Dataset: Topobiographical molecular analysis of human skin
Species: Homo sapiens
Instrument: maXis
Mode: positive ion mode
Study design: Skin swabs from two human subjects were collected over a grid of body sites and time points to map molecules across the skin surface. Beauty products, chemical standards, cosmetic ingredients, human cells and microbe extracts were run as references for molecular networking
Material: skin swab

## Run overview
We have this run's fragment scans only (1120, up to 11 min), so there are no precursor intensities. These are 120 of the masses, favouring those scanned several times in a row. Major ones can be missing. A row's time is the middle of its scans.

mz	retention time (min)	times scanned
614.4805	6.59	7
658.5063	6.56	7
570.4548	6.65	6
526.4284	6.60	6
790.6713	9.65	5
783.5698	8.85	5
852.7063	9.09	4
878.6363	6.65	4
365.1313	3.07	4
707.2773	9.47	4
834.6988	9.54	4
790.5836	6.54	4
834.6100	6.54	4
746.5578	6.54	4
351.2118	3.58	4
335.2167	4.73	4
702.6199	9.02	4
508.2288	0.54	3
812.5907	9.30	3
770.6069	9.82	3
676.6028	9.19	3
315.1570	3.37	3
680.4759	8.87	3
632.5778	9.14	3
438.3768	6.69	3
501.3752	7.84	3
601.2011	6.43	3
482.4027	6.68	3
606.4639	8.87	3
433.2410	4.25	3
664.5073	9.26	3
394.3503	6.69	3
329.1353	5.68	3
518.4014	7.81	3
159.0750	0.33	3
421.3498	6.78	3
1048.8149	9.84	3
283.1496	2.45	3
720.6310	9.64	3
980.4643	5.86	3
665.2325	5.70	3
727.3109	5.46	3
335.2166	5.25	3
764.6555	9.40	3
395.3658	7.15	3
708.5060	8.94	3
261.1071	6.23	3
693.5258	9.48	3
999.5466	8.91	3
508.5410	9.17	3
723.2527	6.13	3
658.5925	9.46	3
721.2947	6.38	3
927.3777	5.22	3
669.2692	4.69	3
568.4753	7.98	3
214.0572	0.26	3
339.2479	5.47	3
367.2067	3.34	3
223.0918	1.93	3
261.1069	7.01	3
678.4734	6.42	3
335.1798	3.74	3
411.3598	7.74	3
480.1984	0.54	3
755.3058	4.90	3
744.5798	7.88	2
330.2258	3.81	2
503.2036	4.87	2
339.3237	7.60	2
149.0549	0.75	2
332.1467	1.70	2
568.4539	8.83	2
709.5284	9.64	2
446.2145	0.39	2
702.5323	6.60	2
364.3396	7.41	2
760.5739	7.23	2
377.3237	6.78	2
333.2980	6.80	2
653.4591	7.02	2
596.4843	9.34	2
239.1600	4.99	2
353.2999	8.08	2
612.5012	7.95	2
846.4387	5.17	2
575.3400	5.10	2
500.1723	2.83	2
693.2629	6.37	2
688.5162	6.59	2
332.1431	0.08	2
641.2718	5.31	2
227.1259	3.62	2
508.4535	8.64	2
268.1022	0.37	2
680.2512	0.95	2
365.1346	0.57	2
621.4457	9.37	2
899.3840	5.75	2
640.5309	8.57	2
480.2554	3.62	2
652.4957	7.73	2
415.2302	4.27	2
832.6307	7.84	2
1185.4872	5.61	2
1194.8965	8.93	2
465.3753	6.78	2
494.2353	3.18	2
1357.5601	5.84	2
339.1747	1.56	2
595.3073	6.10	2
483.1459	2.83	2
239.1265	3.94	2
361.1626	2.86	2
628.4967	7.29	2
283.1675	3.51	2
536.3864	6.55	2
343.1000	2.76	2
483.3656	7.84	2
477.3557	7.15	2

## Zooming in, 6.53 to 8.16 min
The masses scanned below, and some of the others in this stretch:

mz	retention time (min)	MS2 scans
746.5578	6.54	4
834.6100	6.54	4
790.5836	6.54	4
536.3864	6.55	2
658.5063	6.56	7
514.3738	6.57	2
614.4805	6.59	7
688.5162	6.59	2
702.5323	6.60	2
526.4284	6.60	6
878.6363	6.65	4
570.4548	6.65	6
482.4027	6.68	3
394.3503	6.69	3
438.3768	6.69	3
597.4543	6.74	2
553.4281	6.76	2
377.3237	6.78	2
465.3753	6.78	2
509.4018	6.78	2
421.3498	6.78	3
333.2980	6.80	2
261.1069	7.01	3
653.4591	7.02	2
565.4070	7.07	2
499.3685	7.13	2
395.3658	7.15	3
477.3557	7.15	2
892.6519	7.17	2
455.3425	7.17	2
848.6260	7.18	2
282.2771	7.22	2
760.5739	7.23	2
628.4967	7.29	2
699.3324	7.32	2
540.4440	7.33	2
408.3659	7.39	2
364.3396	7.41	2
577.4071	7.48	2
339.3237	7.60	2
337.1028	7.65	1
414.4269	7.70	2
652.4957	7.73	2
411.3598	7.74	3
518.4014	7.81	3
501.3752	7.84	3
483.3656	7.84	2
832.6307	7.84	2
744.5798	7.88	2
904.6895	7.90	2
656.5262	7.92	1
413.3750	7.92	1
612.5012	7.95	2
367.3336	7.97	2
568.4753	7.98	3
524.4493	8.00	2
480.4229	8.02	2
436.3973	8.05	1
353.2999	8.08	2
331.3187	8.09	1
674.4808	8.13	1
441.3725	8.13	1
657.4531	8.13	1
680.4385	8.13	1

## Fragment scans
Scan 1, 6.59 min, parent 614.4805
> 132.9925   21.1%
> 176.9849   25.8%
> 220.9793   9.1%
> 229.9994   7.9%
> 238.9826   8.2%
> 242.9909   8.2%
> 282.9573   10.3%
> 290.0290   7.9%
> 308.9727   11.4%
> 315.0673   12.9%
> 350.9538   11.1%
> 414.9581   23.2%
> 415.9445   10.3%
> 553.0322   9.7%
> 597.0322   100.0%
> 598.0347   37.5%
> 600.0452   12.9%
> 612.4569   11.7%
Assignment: Ion formula probably C31H68NO10+. This scan alone may not settle the call.

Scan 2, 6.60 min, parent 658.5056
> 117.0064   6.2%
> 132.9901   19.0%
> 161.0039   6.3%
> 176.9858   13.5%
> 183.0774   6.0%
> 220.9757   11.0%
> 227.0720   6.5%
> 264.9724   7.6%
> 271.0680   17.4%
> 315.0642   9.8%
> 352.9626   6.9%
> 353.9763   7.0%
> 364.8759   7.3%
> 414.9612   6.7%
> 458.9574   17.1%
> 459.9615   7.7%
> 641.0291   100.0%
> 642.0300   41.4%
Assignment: Ion formula probably C33H72NO11+. This scan alone may not settle the call.

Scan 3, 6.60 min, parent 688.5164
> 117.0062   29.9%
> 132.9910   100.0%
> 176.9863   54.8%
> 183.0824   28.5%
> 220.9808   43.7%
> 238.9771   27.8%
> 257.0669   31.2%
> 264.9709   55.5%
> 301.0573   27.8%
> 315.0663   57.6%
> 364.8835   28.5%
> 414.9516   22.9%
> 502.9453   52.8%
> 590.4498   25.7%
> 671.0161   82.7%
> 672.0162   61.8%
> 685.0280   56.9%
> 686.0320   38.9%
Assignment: Ion formula probably C34H74NO12+. This scan alone may not settle the call.

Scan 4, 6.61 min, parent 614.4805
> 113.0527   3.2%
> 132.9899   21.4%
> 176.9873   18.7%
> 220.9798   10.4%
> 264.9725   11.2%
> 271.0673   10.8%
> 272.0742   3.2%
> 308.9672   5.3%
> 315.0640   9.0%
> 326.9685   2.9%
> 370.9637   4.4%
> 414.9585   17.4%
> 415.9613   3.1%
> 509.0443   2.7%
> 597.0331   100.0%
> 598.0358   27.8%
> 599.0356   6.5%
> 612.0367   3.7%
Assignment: Composition C31H68NO10+; not identified further. This scan alone may not settle the call.

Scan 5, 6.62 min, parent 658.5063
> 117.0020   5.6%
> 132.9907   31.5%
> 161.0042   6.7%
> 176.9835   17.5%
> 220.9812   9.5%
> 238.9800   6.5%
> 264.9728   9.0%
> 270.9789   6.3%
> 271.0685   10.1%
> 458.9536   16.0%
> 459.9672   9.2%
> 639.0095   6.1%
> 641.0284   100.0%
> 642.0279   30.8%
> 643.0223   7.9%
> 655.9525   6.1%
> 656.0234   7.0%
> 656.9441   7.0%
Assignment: Ion formula probably C33H72NO11+. This scan alone may not settle the call.

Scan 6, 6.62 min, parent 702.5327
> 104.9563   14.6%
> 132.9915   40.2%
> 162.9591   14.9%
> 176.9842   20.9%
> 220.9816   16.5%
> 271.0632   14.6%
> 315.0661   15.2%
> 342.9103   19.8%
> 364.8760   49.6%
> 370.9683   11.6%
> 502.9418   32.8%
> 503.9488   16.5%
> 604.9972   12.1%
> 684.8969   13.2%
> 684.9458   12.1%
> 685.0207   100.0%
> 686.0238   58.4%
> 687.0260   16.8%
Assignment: Ion formula probably C35H76NO12+. This scan alone may not settle the call.

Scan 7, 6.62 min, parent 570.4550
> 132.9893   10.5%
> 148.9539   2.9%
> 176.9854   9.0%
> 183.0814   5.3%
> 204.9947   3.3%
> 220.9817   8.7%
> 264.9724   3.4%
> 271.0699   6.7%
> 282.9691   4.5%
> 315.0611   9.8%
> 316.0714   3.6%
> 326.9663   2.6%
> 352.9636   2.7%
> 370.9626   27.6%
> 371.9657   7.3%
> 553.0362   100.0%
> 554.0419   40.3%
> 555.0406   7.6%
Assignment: Ion formula probably C29H64NO9+. This scan alone may not settle the call. Some main peaks are unassigned, so the spectrum may be mixed.

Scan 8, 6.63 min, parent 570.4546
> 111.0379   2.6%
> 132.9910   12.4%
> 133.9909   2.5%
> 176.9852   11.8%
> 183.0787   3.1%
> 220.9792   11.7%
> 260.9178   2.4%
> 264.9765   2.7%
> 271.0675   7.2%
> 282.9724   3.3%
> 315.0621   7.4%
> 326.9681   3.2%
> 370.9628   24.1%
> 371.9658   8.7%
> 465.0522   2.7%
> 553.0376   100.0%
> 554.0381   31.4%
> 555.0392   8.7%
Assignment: Ion formula probably C29H64NO9+. This scan alone may not settle the call. Some main peaks are unassigned, so the spectrum may be mixed.

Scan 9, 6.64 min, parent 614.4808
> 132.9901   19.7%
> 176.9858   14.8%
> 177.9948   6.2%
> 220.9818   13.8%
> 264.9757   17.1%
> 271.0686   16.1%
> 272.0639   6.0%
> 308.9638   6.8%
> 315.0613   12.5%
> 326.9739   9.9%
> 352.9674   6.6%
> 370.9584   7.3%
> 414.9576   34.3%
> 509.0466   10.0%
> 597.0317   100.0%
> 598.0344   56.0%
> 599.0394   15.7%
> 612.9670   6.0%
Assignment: Ion formula probably C31H68NO10+. This scan alone may not settle the call.

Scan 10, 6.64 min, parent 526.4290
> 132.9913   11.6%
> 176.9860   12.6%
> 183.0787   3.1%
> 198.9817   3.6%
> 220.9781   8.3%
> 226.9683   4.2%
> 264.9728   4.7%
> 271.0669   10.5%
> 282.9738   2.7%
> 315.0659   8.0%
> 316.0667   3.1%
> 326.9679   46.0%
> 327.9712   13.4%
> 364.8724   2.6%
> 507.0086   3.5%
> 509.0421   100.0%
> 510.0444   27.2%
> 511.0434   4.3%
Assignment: Ion formula probably C27H60NO8+. This scan alone may not settle the call. Some main peaks are unassigned, so the spectrum may be mixed.

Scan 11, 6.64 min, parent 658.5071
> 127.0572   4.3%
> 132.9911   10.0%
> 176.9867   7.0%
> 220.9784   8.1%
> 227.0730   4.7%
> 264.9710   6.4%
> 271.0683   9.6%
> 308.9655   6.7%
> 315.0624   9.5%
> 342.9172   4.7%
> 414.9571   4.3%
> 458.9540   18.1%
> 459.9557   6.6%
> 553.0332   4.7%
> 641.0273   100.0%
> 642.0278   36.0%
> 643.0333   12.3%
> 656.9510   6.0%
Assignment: Ion formula probably C33H72NO11+. This scan alone may not settle the call.

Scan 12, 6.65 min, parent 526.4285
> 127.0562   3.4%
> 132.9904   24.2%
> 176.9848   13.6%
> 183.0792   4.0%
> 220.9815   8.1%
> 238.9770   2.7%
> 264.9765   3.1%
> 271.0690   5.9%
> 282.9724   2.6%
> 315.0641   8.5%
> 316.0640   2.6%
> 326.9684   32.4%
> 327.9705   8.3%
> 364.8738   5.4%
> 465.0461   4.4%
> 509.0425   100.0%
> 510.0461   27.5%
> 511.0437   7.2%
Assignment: Ion formula probably C27H60NO8+. This scan alone may not settle the call. Some main peaks are unassigned, so the spectrum may be mixed.

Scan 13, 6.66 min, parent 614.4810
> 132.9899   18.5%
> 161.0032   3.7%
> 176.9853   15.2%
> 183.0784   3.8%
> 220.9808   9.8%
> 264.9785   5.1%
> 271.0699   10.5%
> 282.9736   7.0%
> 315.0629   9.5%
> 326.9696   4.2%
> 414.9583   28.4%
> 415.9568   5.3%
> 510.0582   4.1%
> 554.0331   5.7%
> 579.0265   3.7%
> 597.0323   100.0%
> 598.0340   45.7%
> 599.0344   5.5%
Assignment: Composition C31H68NO10+; not identified further. This scan alone may not settle the call.

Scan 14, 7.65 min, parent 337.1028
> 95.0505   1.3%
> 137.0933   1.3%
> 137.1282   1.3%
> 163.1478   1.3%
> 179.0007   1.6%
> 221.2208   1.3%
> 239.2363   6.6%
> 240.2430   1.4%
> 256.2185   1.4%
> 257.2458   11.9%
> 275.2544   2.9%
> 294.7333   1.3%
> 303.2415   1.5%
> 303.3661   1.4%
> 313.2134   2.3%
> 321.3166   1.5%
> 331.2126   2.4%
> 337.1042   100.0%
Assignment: Composition C18H18NaO5+; not identified further. This ion alone may not settle the call.

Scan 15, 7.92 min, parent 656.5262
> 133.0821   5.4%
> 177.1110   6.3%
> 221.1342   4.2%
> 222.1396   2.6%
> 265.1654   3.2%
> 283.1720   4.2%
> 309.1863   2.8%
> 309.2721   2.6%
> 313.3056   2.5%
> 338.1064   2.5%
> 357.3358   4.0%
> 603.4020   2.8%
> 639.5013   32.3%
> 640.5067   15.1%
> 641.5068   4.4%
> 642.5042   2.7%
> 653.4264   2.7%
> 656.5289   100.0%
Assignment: Ion formula probably C34H74NO10+. This ion alone may not settle the call.
Peak assignments: 656.5289 C34H74NO10+ precursor; 639.5013 C34H71O10+ (loss of NH3); 357.3358 C22H45O3+; 313.3056 C20H41O2+; 283.1720 C12H27O7+; 265.1654 C12H25O6+

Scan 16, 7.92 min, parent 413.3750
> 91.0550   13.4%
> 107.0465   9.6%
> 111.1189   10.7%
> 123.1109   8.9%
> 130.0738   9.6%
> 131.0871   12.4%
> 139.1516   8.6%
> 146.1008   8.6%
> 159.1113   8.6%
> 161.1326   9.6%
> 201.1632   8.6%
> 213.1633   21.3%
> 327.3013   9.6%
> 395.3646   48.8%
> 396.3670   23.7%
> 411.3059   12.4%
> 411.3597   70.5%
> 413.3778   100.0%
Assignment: Composition C29H49O+; not identified further. This scan alone may not settle the call.

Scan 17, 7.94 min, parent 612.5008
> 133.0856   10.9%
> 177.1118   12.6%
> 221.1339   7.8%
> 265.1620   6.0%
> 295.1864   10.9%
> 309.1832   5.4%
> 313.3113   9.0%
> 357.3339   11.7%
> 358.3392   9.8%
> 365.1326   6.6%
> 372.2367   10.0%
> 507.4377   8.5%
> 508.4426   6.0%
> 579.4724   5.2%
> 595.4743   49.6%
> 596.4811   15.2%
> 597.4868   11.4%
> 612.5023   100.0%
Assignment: Ion formula probably C32H70NO9+. This ion alone may not settle the call.
Peak assignments: 612.5023 C32H70NO9+ precursor; 595.4743 C32H67O9+ (loss of NH3); 313.3113 C20H41O2+; 295.1864 C17H27O4+; 265.1620 C12H25O6+; 221.1339 C17H17+

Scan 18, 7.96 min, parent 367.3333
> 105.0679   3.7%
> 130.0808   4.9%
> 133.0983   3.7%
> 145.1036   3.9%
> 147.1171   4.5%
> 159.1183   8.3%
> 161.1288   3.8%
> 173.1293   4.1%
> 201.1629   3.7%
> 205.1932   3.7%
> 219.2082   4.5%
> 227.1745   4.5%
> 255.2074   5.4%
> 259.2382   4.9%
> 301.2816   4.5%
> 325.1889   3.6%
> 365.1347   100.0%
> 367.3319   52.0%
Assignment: Ion formula probably C27H43+. This scan alone may not settle the call.

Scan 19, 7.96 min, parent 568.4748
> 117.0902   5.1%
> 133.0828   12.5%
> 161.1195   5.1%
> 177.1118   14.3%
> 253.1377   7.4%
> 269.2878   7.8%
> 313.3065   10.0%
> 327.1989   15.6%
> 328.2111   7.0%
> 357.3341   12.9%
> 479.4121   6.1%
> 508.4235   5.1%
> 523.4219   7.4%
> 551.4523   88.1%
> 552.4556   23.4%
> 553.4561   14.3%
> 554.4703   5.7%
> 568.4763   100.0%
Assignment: Tentatively CCCCCCCCCCCCCCCCOCCOCCOCCOCCOCCOCCOCCO or a related isomer (C30H62O8, [M+NH4]+). Likely class: Organooxygen compounds.
Peak assignments: 568.4763 C30H66NO8+ precursor; 551.4523 C30H63O8+ (loss of NH3); 523.4219 C28H59O8+ (loss of C2H7N); 508.4235 C27H58NO7+ (loss of C3H8O); 479.4121 C30H55O4+; 327.1989 C14H31O8+; 117.0902 C6H13O2+

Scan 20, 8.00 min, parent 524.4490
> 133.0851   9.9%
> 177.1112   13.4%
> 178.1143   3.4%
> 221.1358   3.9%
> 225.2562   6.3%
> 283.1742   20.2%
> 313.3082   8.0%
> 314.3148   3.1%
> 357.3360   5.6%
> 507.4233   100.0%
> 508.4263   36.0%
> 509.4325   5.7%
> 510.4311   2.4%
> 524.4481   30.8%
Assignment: Ion C28H62NO7+, likely [M+NH4]+ of C28H58O7; structure open. Likely class: Organooxygen compounds. This scan alone may not settle the call.
Possible structures for C28H58O7 [M+NH4]+ (probability): CCCCCCCCCCCCCCCCOCCOCCOCCOCCOCCOCCO: 0.47; something else: 0.53
Peak assignments: 524.4481 C28H62NO7+ precursor; 507.4233 C28H59O7+ (loss of NH3); 283.1742 C12H27O7+; 225.2562 C16H33+

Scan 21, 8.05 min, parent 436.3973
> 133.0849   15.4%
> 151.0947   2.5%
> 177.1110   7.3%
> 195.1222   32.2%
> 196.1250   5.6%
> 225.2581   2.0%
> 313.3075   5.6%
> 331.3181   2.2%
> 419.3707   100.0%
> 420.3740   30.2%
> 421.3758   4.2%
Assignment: Tentatively 2-[2-[2-(2-hexadecoxyethoxy)ethoxy]ethoxy]ethanol, CCCCCCCCCCCCCCCCOCCOCCOCCOCCO or a related isomer (C24H50O5, [M+NH4]+). Likely class: Organooxygen compounds.
Peak assignments: 419.3707 C24H51O5+ (loss of NH3); 195.1222 C8H19O5+

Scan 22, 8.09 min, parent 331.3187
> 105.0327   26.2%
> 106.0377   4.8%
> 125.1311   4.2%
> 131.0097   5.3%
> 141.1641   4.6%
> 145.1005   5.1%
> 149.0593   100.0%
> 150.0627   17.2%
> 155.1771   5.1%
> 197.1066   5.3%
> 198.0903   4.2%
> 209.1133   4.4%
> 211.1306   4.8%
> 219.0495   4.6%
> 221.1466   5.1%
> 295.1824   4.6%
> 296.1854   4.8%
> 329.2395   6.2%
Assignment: Ion formula probably C20H43O3+. This scan alone may not settle the call.

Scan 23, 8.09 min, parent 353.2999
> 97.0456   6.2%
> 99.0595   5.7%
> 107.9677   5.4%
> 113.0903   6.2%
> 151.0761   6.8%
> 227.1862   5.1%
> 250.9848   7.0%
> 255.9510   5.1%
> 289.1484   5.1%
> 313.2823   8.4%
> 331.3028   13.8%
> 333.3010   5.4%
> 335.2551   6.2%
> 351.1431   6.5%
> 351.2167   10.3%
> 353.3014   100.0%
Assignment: Ion formula probably C20H42NaO3+. This ion alone may not settle the call.

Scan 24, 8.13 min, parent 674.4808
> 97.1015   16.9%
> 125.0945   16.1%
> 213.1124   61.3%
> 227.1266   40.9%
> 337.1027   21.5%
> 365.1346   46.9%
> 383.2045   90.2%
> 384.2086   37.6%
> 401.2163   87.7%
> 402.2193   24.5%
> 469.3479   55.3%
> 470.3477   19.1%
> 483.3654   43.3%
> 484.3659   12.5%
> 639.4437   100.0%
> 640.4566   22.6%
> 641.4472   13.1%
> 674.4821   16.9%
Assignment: Ion formula probably C36H68NO10+.
Peak assignments: 674.4821 C36H68NO10+ precursor; 639.4437 C36H63O9+ (loss of H2O + NH3); 483.3654 C28H51O6+; 470.3477 C26H48NO6+; 469.3479 C27H49O6+; 401.2163 C20H33O8+; 227.1266 C12H19O4+; 213.1124 C11H17O4+; 125.0945 C8H13O+; 97.1015 C7H13+

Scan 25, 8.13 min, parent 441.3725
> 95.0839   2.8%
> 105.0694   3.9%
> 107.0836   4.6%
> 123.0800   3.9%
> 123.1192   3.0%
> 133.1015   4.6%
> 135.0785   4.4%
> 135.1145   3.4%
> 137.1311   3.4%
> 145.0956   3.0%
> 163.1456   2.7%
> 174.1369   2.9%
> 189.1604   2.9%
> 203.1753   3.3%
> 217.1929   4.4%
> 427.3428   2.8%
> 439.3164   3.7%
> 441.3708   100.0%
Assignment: Composition C30H49O2+; not identified further.

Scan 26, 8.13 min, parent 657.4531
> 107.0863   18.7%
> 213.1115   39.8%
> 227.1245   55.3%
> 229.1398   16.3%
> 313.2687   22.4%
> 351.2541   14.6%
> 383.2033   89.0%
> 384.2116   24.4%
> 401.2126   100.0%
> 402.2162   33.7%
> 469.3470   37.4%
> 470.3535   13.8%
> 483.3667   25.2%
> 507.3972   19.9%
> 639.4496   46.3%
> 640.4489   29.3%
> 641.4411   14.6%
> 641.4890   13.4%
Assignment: Ion formula probably C36H65O10+.
Peak assignments: 639.4496 C36H63O9+ (loss of H2O); 507.3972 C31H55O5+; 483.3667 C28H51O6+; 469.3470 C27H49O6+; 401.2126 C20H33O8+; 383.2033 C20H31O7+; 351.2541 C21H35O4+; 313.2687 C19H37O3+; 229.1398 C12H21O4+; 227.1245 C12H19O4+; 213.1115 C11H17O4+; 107.0863 C8H11+

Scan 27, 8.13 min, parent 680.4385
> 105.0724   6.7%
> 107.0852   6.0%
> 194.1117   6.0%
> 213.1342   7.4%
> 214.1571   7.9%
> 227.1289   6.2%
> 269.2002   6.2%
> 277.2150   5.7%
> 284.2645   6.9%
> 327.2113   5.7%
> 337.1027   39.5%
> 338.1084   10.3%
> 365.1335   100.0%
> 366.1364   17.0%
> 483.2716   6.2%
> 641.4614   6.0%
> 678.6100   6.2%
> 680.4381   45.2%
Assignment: Ion formula probably C37H62NO10+. This scan alone may not settle the call.

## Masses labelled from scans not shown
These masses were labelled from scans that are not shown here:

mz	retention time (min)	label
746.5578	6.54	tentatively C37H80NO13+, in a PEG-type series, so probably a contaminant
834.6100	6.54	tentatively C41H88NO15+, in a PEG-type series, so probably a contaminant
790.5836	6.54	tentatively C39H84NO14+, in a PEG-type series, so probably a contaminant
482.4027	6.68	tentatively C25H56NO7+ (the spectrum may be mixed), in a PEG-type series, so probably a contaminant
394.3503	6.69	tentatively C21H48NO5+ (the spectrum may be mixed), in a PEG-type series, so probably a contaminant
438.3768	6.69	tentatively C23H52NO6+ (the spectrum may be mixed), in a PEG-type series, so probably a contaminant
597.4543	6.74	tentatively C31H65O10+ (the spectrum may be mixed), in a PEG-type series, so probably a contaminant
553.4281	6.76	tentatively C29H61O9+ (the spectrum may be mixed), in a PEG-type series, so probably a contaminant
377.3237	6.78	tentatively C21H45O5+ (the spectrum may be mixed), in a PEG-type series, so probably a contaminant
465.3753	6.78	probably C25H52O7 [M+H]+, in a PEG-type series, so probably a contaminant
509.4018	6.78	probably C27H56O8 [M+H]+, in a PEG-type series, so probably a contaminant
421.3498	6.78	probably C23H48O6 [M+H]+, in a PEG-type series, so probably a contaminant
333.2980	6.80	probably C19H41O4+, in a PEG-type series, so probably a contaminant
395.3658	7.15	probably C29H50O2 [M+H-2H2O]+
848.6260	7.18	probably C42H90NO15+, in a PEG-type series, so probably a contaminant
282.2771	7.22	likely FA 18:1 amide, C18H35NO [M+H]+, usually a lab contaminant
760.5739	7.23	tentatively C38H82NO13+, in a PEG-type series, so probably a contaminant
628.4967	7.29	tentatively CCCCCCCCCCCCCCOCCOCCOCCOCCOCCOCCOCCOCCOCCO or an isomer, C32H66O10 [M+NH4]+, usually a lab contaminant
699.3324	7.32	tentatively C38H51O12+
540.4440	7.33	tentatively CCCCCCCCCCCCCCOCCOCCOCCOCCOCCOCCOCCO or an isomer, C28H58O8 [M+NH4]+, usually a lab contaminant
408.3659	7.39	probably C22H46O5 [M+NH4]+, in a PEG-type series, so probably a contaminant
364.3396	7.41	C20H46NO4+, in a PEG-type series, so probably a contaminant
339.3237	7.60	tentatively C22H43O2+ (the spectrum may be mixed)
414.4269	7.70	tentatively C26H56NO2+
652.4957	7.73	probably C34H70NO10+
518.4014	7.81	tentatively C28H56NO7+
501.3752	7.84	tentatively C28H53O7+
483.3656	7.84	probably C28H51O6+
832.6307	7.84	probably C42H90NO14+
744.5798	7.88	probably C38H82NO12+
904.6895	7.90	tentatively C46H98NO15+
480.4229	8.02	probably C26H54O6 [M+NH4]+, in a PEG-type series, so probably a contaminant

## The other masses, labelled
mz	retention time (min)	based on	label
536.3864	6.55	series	likely an ethoxylated polymer, in a series 44.026 Da apart in neutral mass
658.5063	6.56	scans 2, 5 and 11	tentatively C33H72NO11+, in a PEG-type series, so probably a contaminant
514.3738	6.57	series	likely an ethoxylated polymer, in a series 44.026 Da apart in neutral mass
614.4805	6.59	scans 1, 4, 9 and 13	tentatively C31H68NO10+, in a PEG-type series, so probably a contaminant
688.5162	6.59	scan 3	tentatively C34H74NO12+
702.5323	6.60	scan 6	tentatively C35H76NO12+, in a PEG-type series, so probably a contaminant
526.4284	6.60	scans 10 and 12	tentatively C27H60NO8+ (the spectrum may be mixed), in a PEG-type series, so probably a contaminant
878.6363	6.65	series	likely an ethoxylated polymer, in a series 44.026 Da apart in neutral mass
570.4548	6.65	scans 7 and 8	tentatively C29H64NO9+ (the spectrum may be mixed), in a PEG-type series, so probably a contaminant
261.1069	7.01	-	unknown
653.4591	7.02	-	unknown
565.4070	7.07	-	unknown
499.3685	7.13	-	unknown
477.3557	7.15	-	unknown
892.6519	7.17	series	likely an ethoxylated polymer, in a series 44.026 Da apart in neutral mass
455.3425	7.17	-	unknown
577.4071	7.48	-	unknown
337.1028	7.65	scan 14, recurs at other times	probably C18H18NaO5+ (perhaps background, or a peak's tail)
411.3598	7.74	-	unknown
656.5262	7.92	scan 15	tentatively C34H74NO10+, in a PEG-type series, so probably a contaminant
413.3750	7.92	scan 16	probably C29H49O+
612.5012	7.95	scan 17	tentatively C32H70NO9+, in a PEG-type series, so probably a contaminant
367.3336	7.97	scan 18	tentatively C27H43+
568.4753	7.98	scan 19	tentatively CCCCCCCCCCCCCCCCOCCOCCOCCOCCOCCOCCOCCO or an isomer, C30H62O8 [M+NH4]+, usually a lab contaminant
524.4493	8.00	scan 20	probably C28H58O7 [M+NH4]+, in a PEG-type series, so probably a contaminant
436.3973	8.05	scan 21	tentatively 2-[2-[2-(2-hexadecoxyethoxy)ethoxy]ethoxy]ethanol or an isomer, C24H50O5 [M+NH4]+, usually a lab contaminant
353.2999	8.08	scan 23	tentatively C20H42NaO3+
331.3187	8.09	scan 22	tentatively C20H43O3+
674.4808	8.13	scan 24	tentatively C36H68NO10+
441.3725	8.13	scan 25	probably C30H49O2+
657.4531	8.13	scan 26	tentatively C36H65O10+
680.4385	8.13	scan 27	tentatively C37H62NO10+